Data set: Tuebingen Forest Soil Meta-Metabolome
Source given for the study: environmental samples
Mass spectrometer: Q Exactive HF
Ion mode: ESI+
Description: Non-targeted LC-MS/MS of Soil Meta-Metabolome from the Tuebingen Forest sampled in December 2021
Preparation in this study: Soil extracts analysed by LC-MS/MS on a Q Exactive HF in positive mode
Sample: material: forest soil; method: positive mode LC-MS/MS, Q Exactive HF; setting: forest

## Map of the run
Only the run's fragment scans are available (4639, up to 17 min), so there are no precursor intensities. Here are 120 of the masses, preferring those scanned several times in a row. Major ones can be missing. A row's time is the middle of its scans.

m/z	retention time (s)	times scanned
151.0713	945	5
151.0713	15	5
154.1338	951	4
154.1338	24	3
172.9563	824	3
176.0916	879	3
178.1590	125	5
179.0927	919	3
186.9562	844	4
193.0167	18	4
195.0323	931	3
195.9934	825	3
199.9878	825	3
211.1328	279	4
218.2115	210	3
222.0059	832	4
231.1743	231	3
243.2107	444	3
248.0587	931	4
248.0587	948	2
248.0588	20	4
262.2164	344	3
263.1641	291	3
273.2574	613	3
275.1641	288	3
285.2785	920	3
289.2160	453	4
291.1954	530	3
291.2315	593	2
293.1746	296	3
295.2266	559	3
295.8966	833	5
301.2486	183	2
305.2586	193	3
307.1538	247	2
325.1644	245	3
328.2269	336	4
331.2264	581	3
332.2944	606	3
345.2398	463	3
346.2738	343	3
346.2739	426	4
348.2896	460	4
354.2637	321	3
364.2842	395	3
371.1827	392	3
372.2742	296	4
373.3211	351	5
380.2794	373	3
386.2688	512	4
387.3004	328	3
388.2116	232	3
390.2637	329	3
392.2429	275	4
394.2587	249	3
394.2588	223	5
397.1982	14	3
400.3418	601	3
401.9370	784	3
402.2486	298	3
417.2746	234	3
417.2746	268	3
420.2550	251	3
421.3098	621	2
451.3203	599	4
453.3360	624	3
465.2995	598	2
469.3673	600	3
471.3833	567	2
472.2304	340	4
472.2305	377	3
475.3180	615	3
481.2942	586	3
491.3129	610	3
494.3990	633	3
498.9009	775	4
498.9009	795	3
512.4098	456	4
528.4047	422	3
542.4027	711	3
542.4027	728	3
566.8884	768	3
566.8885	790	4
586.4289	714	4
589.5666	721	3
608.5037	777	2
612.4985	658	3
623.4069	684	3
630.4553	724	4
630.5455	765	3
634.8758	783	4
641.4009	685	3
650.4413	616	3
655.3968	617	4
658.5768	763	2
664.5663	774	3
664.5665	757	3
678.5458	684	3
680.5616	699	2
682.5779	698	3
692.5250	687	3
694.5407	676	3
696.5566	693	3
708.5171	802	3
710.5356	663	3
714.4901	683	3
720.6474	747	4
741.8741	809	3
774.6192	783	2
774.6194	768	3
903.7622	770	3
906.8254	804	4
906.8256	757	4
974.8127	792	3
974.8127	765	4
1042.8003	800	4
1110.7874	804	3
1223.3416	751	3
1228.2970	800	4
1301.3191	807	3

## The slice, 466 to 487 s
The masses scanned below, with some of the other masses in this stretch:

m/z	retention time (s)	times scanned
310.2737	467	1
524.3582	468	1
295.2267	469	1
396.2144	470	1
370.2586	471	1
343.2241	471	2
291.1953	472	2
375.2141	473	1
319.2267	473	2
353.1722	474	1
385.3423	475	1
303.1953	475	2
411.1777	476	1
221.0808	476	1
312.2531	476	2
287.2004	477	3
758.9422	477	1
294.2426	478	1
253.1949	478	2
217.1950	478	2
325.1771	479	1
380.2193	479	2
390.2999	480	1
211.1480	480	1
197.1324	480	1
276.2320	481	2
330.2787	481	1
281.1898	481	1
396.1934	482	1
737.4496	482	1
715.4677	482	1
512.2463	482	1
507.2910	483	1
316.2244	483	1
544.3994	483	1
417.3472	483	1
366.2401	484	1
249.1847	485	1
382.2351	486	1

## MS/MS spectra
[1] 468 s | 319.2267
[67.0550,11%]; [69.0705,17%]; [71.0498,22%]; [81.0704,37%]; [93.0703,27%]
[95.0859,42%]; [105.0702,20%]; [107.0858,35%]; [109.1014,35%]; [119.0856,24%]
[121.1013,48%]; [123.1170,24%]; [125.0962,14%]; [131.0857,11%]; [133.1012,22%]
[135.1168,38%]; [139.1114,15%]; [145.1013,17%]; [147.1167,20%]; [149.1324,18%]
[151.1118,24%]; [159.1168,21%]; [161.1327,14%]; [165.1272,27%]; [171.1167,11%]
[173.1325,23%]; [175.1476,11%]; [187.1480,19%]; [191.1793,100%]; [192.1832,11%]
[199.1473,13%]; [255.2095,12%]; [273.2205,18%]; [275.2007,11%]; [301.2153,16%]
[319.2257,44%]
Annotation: The ion is C20H31O3+. (p = 1.00).
Peak assignments:
- 67.0550 = C5H7+
- 69.0705 = C5H9+
- 71.0498 = C4H7O+
- 81.0704 = C6H9+
- 93.0703 = C7H9+
- 95.0859 = C7H11+
- 105.0702 = C8H9+
- 107.0858 = C8H11+
- 109.1014 = C8H13+
- 119.0856 = C9H11+
- 125.0962 = C8H13O+
- 139.1114 = C9H15O+
- 149.1324 = C11H17+
- 151.1118 = C10H15O+
- 161.1327 = C12H17+
- 165.1272 = C11H17O+
- 171.1167 = C13H15+
- 175.1476 = C13H19+
- 187.1480 = C14H19+
- 191.1793 = C14H23+
- 275.2007 = C18H27O2+
- 319.2257 = precursor

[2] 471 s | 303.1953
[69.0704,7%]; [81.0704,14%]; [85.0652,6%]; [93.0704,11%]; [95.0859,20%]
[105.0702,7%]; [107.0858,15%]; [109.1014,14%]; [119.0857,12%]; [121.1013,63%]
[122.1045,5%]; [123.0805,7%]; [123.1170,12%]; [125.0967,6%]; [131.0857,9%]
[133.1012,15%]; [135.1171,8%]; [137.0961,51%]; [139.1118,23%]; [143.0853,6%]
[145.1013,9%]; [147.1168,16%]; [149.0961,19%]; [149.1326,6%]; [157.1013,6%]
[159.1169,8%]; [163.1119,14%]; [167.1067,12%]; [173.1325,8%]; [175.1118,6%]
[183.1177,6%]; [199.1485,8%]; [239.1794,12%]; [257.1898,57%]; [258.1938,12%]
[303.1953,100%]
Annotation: Likely formula C19H26O3 ([M+H]+, ion C19H27O3+). (p = 0.80). Class: Prenol lipids.
Possible structures for C19H26O3 [M+H]+ (probability):
- 14% CC1(C(=O)O)CCCC2(C)C3=CCC4CC3(CCC12)CC4=O
- 10% CC12CCCC3(COC1=O)C1CCC4CC1(CCC23)CC4=O
- 5% CC12CCCC3(OC1=O)C2CCC12CC(=O)C(CCC13C)C2
- 71% none of these
Peak assignments:
- 69.0704 = C5H9+
- 81.0704 = C6H9+
- 85.0652 = C5H9O+
- 93.0704 = C7H9+
- 95.0859 = C7H11+
- 105.0702 = C8H9+
- 107.0858 = C8H11+
- 109.1014 = C8H13+
- 119.0857 = C9H11+
- 123.0805 = C8H11O+
- 125.0967 = C8H13O+
- 137.0961 = C9H13O+
- 139.1118 = C9H15O+
- 143.0853 = C11H11+
- 149.0961 = C10H13O+
- 149.1326 = C11H17+
- 157.1013 = C12H13+
- 163.1119 = C11H15O+
- 167.1067 = C10H15O2+
- 175.1118 = C12H15O+
- 183.1177 = C14H15+
- 199.1485 = C15H19+
- 239.1794 = C18H23+
- 257.1898 = C18H25O+
- 303.1953 = precursor

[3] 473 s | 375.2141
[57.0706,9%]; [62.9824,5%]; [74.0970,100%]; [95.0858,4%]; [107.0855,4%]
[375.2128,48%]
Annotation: The ion is C20H32NaO5+. This scan alone may not settle the call. Much of the strong signal is not assigned to this ion.

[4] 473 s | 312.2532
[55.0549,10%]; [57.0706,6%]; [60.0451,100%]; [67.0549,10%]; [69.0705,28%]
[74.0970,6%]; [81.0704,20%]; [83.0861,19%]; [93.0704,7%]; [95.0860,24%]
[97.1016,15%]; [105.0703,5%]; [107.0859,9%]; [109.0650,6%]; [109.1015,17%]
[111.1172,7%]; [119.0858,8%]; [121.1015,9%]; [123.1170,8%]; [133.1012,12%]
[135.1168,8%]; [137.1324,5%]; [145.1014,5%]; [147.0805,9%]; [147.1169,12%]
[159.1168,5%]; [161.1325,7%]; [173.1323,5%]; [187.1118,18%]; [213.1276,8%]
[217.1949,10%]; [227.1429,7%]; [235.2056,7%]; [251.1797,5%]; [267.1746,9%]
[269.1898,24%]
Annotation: The ion is C18H34NO3+. (p = 0.92).
Peak assignments:
- 55.0549 = C4H7+
- 57.0706 = C4H9+
- 60.0451 = C2H6NO+
- 67.0549 = C5H7+
- 69.0705 = C5H9+
- 74.0970 = C4H12N+
- 81.0704 = C6H9+
- 83.0861 = C6H11+
- 93.0704 = C7H9+
- 95.0860 = C7H11+
- 97.1016 = C7H13+
- 105.0703 = C8H9+
- 107.0859 = C8H11+
- 109.0650 = C7H9O+
- 109.1015 = C8H13+
- 111.1172 = C8H15+
- 119.0858 = C9H11+
- 137.1324 = C10H17+
- 147.0805 = C10H11O+
- 161.1325 = C12H17+
- 217.1949 = C16H25+
- 235.2056 = C16H27O+

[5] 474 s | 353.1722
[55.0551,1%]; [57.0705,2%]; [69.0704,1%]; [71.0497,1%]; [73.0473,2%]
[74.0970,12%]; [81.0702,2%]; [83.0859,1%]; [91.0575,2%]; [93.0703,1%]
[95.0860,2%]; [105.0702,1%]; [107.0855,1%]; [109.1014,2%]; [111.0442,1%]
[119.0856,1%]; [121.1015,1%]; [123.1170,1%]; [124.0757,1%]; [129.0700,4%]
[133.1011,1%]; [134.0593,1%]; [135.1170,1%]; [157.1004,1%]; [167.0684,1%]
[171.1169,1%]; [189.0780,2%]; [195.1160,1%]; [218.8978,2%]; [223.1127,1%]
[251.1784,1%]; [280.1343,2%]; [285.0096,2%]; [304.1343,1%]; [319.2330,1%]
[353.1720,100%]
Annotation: The ion is C20H26NaO4+. Another ion of the same compound would help confirm this.

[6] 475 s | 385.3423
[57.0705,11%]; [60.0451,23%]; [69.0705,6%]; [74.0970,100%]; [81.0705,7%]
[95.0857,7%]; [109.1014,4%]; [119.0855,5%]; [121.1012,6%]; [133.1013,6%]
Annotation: Tentative composition C22H45N2O3+. Another ion of the same compound would help confirm this. (p = 0.71).
Peak assignments:
- 57.0705 = C4H9+
- 60.0451 = C2H6NO+
- 69.0705 = C5H9+
- 74.0970 = C4H12N+
- 81.0705 = C6H9+
- 95.0857 = C7H11+
- 109.1014 = C8H13+
- 119.0855 = C9H11+

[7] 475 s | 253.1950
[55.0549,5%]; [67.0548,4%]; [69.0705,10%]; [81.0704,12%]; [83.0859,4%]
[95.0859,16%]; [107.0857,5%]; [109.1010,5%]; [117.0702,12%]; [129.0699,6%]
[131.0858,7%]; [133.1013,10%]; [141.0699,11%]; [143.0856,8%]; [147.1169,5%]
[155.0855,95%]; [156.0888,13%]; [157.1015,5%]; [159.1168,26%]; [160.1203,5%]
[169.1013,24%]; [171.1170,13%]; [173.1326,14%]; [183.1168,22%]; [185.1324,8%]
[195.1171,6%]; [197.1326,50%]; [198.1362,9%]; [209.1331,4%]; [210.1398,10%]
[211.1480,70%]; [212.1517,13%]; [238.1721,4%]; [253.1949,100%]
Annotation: The ion is C19H25+. (p = 1.00).
Peak assignments:
- 55.0549 = C4H7+
- 67.0548 = C5H7+
- 69.0705 = C5H9+
- 81.0704 = C6H9+
- 83.0859 = C6H11+
- 95.0859 = C7H11+
- 107.0857 = C8H11+
- 109.1010 = C8H13+
- 117.0702 = C9H9+
- 129.0699 = C10H9+
- 141.0699 = C11H9+
- 143.0856 = C11H11+
- 155.0855 = C12H11+
- 157.1015 = C12H13+
- 169.1013 = C13H13+
- 171.1170 = C13H15+
- 183.1168 = C14H15+
- 185.1324 = C14H17+
- 195.1171 = C15H15+
- 197.1326 = C15H17+
- 209.1331 = C16H17+
- 210.1398 = C16H18+•
- 211.1480 = C16H19+
- 253.1949 = precursor

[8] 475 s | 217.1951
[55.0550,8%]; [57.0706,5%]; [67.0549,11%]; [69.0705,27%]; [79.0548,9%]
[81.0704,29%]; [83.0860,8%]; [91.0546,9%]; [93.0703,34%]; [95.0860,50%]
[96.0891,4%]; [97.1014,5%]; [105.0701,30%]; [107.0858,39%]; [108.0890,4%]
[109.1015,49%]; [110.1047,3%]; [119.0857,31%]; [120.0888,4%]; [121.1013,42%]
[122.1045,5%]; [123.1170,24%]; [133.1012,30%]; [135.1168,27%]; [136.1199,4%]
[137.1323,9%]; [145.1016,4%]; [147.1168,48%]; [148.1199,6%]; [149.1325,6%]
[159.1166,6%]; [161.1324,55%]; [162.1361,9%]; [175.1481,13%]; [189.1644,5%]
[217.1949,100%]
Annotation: The ion is C16H25+. (p = 1.00).
Peak assignments:
- 55.0550 = C4H7+
- 57.0706 = C4H9+
- 67.0549 = C5H7+
- 69.0705 = C5H9+
- 79.0548 = C6H7+
- 81.0704 = C6H9+
- 83.0860 = C6H11+
- 91.0546 = C7H7+
- 93.0703 = C7H9+
- 95.0860 = C7H11+
- 97.1014 = C7H13+
- 105.0701 = C8H9+
- 107.0858 = C8H11+
- 109.1015 = C8H13+
- 119.0857 = C9H11+
- 137.1323 = C10H17+
- 149.1325 = C11H17+
- 161.1324 = C12H17+
- 175.1481 = C13H19+
- 189.1644 = C14H21+
- 217.1949 = precursor

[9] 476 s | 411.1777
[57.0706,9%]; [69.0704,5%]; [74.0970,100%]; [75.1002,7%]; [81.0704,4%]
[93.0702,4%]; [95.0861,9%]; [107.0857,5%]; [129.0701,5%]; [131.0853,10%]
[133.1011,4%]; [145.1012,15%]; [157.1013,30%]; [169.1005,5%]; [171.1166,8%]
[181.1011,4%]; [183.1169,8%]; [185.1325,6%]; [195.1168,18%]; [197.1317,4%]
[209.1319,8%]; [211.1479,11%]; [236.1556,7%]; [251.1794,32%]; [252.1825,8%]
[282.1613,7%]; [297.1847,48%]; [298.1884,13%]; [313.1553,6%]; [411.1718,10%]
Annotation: Tentative composition C22H28NaO6+. This scan alone may not settle the call. (p = 0.81).
Peak assignments:
- 57.0706 = C4H9+
- 69.0704 = C5H9+
- 81.0704 = C6H9+
- 93.0702 = C7H9+
- 95.0861 = C7H11+
- 107.0857 = C8H11+
- 129.0701 = C10H9+
- 157.1013 = C12H13+
- 169.1005 = C13H13+
- 171.1166 = C13H15+
- 181.1011 = C14H13+
- 183.1169 = C14H15+
- 185.1325 = C14H17+
- 195.1168 = C15H15+
- 209.1319 = C16H17+
- 211.1479 = C16H19+
- 251.1794 = C19H23+
- 297.1847 = C20H25O2+

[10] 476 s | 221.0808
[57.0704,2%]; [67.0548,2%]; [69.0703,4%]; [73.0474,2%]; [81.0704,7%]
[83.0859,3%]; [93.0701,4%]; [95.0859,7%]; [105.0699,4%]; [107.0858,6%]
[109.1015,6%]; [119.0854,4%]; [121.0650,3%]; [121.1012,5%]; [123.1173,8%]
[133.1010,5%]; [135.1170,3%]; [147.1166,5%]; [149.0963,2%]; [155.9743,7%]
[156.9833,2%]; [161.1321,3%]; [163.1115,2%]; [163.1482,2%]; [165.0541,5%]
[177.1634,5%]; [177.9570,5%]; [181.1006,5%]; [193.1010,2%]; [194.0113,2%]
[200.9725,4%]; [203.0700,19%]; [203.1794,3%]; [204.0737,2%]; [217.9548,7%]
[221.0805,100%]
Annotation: The ion is C12H13O4+.

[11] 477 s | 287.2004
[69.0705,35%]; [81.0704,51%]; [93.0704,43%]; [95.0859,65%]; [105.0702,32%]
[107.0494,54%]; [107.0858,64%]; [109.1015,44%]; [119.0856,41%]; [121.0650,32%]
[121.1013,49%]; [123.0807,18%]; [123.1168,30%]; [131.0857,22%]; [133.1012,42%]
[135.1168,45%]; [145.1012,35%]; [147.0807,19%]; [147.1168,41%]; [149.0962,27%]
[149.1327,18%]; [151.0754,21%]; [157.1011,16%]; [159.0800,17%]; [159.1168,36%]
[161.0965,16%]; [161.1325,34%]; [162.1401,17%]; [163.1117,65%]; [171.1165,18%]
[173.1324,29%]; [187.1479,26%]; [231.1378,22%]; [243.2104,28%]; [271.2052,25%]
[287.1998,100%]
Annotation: The ion is C19H27O2+. (p = 1.00).
Peak assignments:
- 69.0705 = C5H9+
- 81.0704 = C6H9+
- 93.0704 = C7H9+
- 95.0859 = C7H11+
- 105.0702 = C8H9+
- 107.0494 = C7H7O+
- 107.0858 = C8H11+
- 109.1015 = C8H13+
- 119.0856 = C9H11+
- 121.0650 = C8H9O+
- 123.0807 = C8H11O+
- 147.0807 = C10H11O+
- 149.0962 = C10H13O+
- 149.1327 = C11H17+
- 151.0754 = C9H11O2+
- 157.1011 = C12H13+
- 159.0800 = C11H11O+
- 161.0965 = C11H13O+
- 161.1325 = C12H17+
- 162.1401 = C12H18+•
- 163.1117 = C11H15O+
- 171.1165 = C13H15+
- 187.1479 = C14H19+
- 231.1378 = C15H19O2+
- 243.2104 = C18H27+
- 287.1998 = precursor

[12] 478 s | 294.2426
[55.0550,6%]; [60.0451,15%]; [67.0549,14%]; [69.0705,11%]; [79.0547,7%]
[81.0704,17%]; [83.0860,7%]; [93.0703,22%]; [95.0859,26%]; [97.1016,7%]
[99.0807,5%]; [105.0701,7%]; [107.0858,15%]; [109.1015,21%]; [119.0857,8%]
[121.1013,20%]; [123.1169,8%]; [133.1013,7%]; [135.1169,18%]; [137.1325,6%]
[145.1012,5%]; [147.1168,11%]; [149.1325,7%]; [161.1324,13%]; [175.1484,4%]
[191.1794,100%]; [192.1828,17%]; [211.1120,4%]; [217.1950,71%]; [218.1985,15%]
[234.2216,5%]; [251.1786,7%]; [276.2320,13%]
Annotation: Tentative composition C18H32NO2+. (p = 0.85).
Peak assignments:
- 55.0550 = C4H7+
- 60.0451 = C2H6NO+
- 67.0549 = C5H7+
- 69.0705 = C5H9+
- 79.0547 = C6H7+
- 81.0704 = C6H9+
- 83.0860 = C6H11+
- 93.0703 = C7H9+
- 95.0859 = C7H11+
- 97.1016 = C7H13+
- 99.0807 = C6H11O+
- 105.0701 = C8H9+
- 107.0858 = C8H11+
- 109.1015 = C8H13+
- 119.0857 = C9H11+
- 137.1325 = C10H17+
- 149.1325 = C11H17+
- 161.1324 = C12H17+
- 175.1484 = C13H19+
- 191.1794 = C14H23+
- 217.1950 = C16H25+
- 234.2216 = C16H28N+
- 276.2320 = C18H30NO+

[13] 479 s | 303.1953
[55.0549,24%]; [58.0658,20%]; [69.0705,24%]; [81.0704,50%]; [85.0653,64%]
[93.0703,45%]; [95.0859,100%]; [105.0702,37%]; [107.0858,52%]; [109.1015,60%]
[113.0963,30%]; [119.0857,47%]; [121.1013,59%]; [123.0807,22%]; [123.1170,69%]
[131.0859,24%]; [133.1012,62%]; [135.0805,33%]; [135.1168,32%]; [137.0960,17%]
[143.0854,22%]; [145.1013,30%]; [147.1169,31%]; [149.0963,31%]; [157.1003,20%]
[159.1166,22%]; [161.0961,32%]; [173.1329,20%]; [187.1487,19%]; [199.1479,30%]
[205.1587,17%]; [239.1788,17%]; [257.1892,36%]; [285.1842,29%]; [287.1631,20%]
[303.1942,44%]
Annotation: The ion is C19H27O3+. (p = 1.00).
Peak assignments:
- 55.0549 = C4H7+
- 69.0705 = C5H9+
- 81.0704 = C6H9+
- 85.0653 = C5H9O+
- 93.0703 = C7H9+
- 95.0859 = C7H11+
- 105.0702 = C8H9+
- 107.0858 = C8H11+
- 109.1015 = C8H13+
- 113.0963 = C7H13O+
- 119.0857 = C9H11+
- 123.0807 = C8H11O+
- 135.0805 = C9H11O+
- 137.0960 = C9H13O+
- 143.0854 = C11H11+
- 149.0963 = C10H13O+
- 161.0961 = C11H13O+
- 187.1487 = C14H19+
- 199.1479 = C15H19+
- 205.1587 = C14H21O+
- 239.1788 = C18H23+
- 303.1942 = precursor

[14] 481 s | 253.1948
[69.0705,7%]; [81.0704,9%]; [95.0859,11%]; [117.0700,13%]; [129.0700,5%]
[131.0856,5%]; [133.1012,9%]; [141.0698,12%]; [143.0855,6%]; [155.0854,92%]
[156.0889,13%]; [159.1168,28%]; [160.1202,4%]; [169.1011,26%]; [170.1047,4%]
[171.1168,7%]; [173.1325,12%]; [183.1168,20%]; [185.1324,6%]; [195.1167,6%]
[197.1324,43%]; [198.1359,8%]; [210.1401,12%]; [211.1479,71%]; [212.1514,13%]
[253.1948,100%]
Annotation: The ion is C19H25+. (p = 1.00).
Peak assignments:
- 69.0705 = C5H9+
- 81.0704 = C6H9+
- 95.0859 = C7H11+
- 117.0700 = C9H9+
- 129.0700 = C10H9+
- 141.0698 = C11H9+
- 143.0855 = C11H11+
- 155.0854 = C12H11+
- 169.1011 = C13H13+
- 171.1168 = C13H15+
- 183.1168 = C14H15+
- 185.1324 = C14H17+
- 195.1167 = C15H15+
- 197.1324 = C15H17+
- 210.1401 = C16H18+•
- 211.1479 = C16H19+
- 253.1948 = precursor

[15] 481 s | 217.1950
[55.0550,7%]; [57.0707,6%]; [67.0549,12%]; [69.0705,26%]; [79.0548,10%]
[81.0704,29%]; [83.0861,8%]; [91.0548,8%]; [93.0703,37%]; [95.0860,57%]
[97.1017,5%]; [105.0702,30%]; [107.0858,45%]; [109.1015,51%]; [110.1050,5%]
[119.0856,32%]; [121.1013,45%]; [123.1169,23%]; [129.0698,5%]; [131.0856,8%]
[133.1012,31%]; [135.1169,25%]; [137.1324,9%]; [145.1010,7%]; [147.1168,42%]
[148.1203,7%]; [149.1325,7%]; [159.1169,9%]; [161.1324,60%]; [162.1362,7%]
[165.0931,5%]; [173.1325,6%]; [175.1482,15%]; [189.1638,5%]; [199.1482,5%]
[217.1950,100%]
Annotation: The ion is C16H25+. (p = 1.00).
Peak assignments:
- 55.0550 = C4H7+
- 57.0707 = C4H9+
- 67.0549 = C5H7+
- 69.0705 = C5H9+
- 79.0548 = C6H7+
- 81.0704 = C6H9+
- 83.0861 = C6H11+
- 91.0548 = C7H7+
- 93.0703 = C7H9+
- 95.0860 = C7H11+
- 97.1017 = C7H13+
- 105.0702 = C8H9+
- 107.0858 = C8H11+
- 109.1015 = C8H13+
- 119.0856 = C9H11+
- 137.1324 = C10H17+
- 149.1325 = C11H17+
- 161.1324 = C12H17+
- 175.1482 = C13H19+
- 189.1638 = C14H21+
- 217.1950 = precursor

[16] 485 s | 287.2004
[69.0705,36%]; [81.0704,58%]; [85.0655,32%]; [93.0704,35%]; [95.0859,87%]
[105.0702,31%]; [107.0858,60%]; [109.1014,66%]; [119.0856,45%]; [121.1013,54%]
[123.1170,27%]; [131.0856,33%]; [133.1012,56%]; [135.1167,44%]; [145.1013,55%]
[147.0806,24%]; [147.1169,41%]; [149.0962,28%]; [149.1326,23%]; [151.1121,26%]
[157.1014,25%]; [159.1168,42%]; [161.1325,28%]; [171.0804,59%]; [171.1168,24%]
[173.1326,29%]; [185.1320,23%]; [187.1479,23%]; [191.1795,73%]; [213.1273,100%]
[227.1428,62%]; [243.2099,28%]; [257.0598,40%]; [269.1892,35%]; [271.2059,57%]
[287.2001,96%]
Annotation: The ion is C19H27O2+. (p = 1.00).
Peak assignments:
- 69.0705 = C5H9+
- 81.0704 = C6H9+
- 85.0655 = C5H9O+
- 93.0704 = C7H9+
- 95.0859 = C7H11+
- 105.0702 = C8H9+
- 107.0858 = C8H11+
- 109.1014 = C8H13+
- 119.0856 = C9H11+
- 147.0806 = C10H11O+
- 149.0962 = C10H13O+
- 149.1326 = C11H17+
- 151.1121 = C10H15O+
- 157.1014 = C12H13+
- 161.1325 = C12H17+
- 171.0804 = C12H11O+
- 171.1168 = C13H15+
- 185.1320 = C14H17+
- 187.1479 = C14H19+
- 191.1795 = C14H23+
- 213.1273 = C15H17O+
- 227.1428 = C16H19O+
- 287.2001 = precursor

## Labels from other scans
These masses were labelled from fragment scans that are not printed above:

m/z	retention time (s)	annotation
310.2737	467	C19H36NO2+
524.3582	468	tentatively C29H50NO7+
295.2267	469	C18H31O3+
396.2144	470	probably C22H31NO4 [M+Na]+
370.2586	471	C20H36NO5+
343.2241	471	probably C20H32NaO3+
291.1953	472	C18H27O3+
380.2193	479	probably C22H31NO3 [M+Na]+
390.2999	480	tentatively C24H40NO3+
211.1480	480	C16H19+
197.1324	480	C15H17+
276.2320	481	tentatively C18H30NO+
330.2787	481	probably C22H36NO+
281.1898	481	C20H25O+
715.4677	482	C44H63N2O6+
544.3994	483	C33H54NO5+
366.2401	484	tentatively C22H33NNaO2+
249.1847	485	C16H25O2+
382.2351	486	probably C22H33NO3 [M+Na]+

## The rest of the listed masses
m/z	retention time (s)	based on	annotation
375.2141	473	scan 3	probably C20H32NaO5+ (the spectrum may be mixed)
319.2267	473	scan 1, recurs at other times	C20H31O3+ (perhaps background, or a peak's tail)
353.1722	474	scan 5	probably C20H26NaO4+
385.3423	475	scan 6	tentatively C22H45N2O3+
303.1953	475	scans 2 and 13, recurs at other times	probably C19H26O3 [M+H]+ (perhaps background, or a peak's tail)
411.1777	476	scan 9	tentatively C22H28NaO6+
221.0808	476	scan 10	probably C12H13O4+
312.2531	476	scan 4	C18H34NO3+
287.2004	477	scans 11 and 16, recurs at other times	C19H27O2+ (perhaps background, or a peak's tail)
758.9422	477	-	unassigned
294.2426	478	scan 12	tentatively C18H32NO2+
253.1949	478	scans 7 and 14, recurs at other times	C19H25+ (perhaps background, or a peak's tail)
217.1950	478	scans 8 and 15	C16H25+
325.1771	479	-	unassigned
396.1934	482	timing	probably [M+K]+ of the molecule that gives 380.2193 (C22H31NO3)
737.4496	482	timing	probably [2M+Na]+ of the molecule that gives 380.2193 (C22H31NO3)
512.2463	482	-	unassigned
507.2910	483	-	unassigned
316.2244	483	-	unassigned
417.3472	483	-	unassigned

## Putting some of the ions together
- At 479 s, 3 masses probably come from one molecule, C22H31NO3: 380.2193 [M+Na]+, 396.1934 [M+K]+ and 737.4496 [2M+Na]+.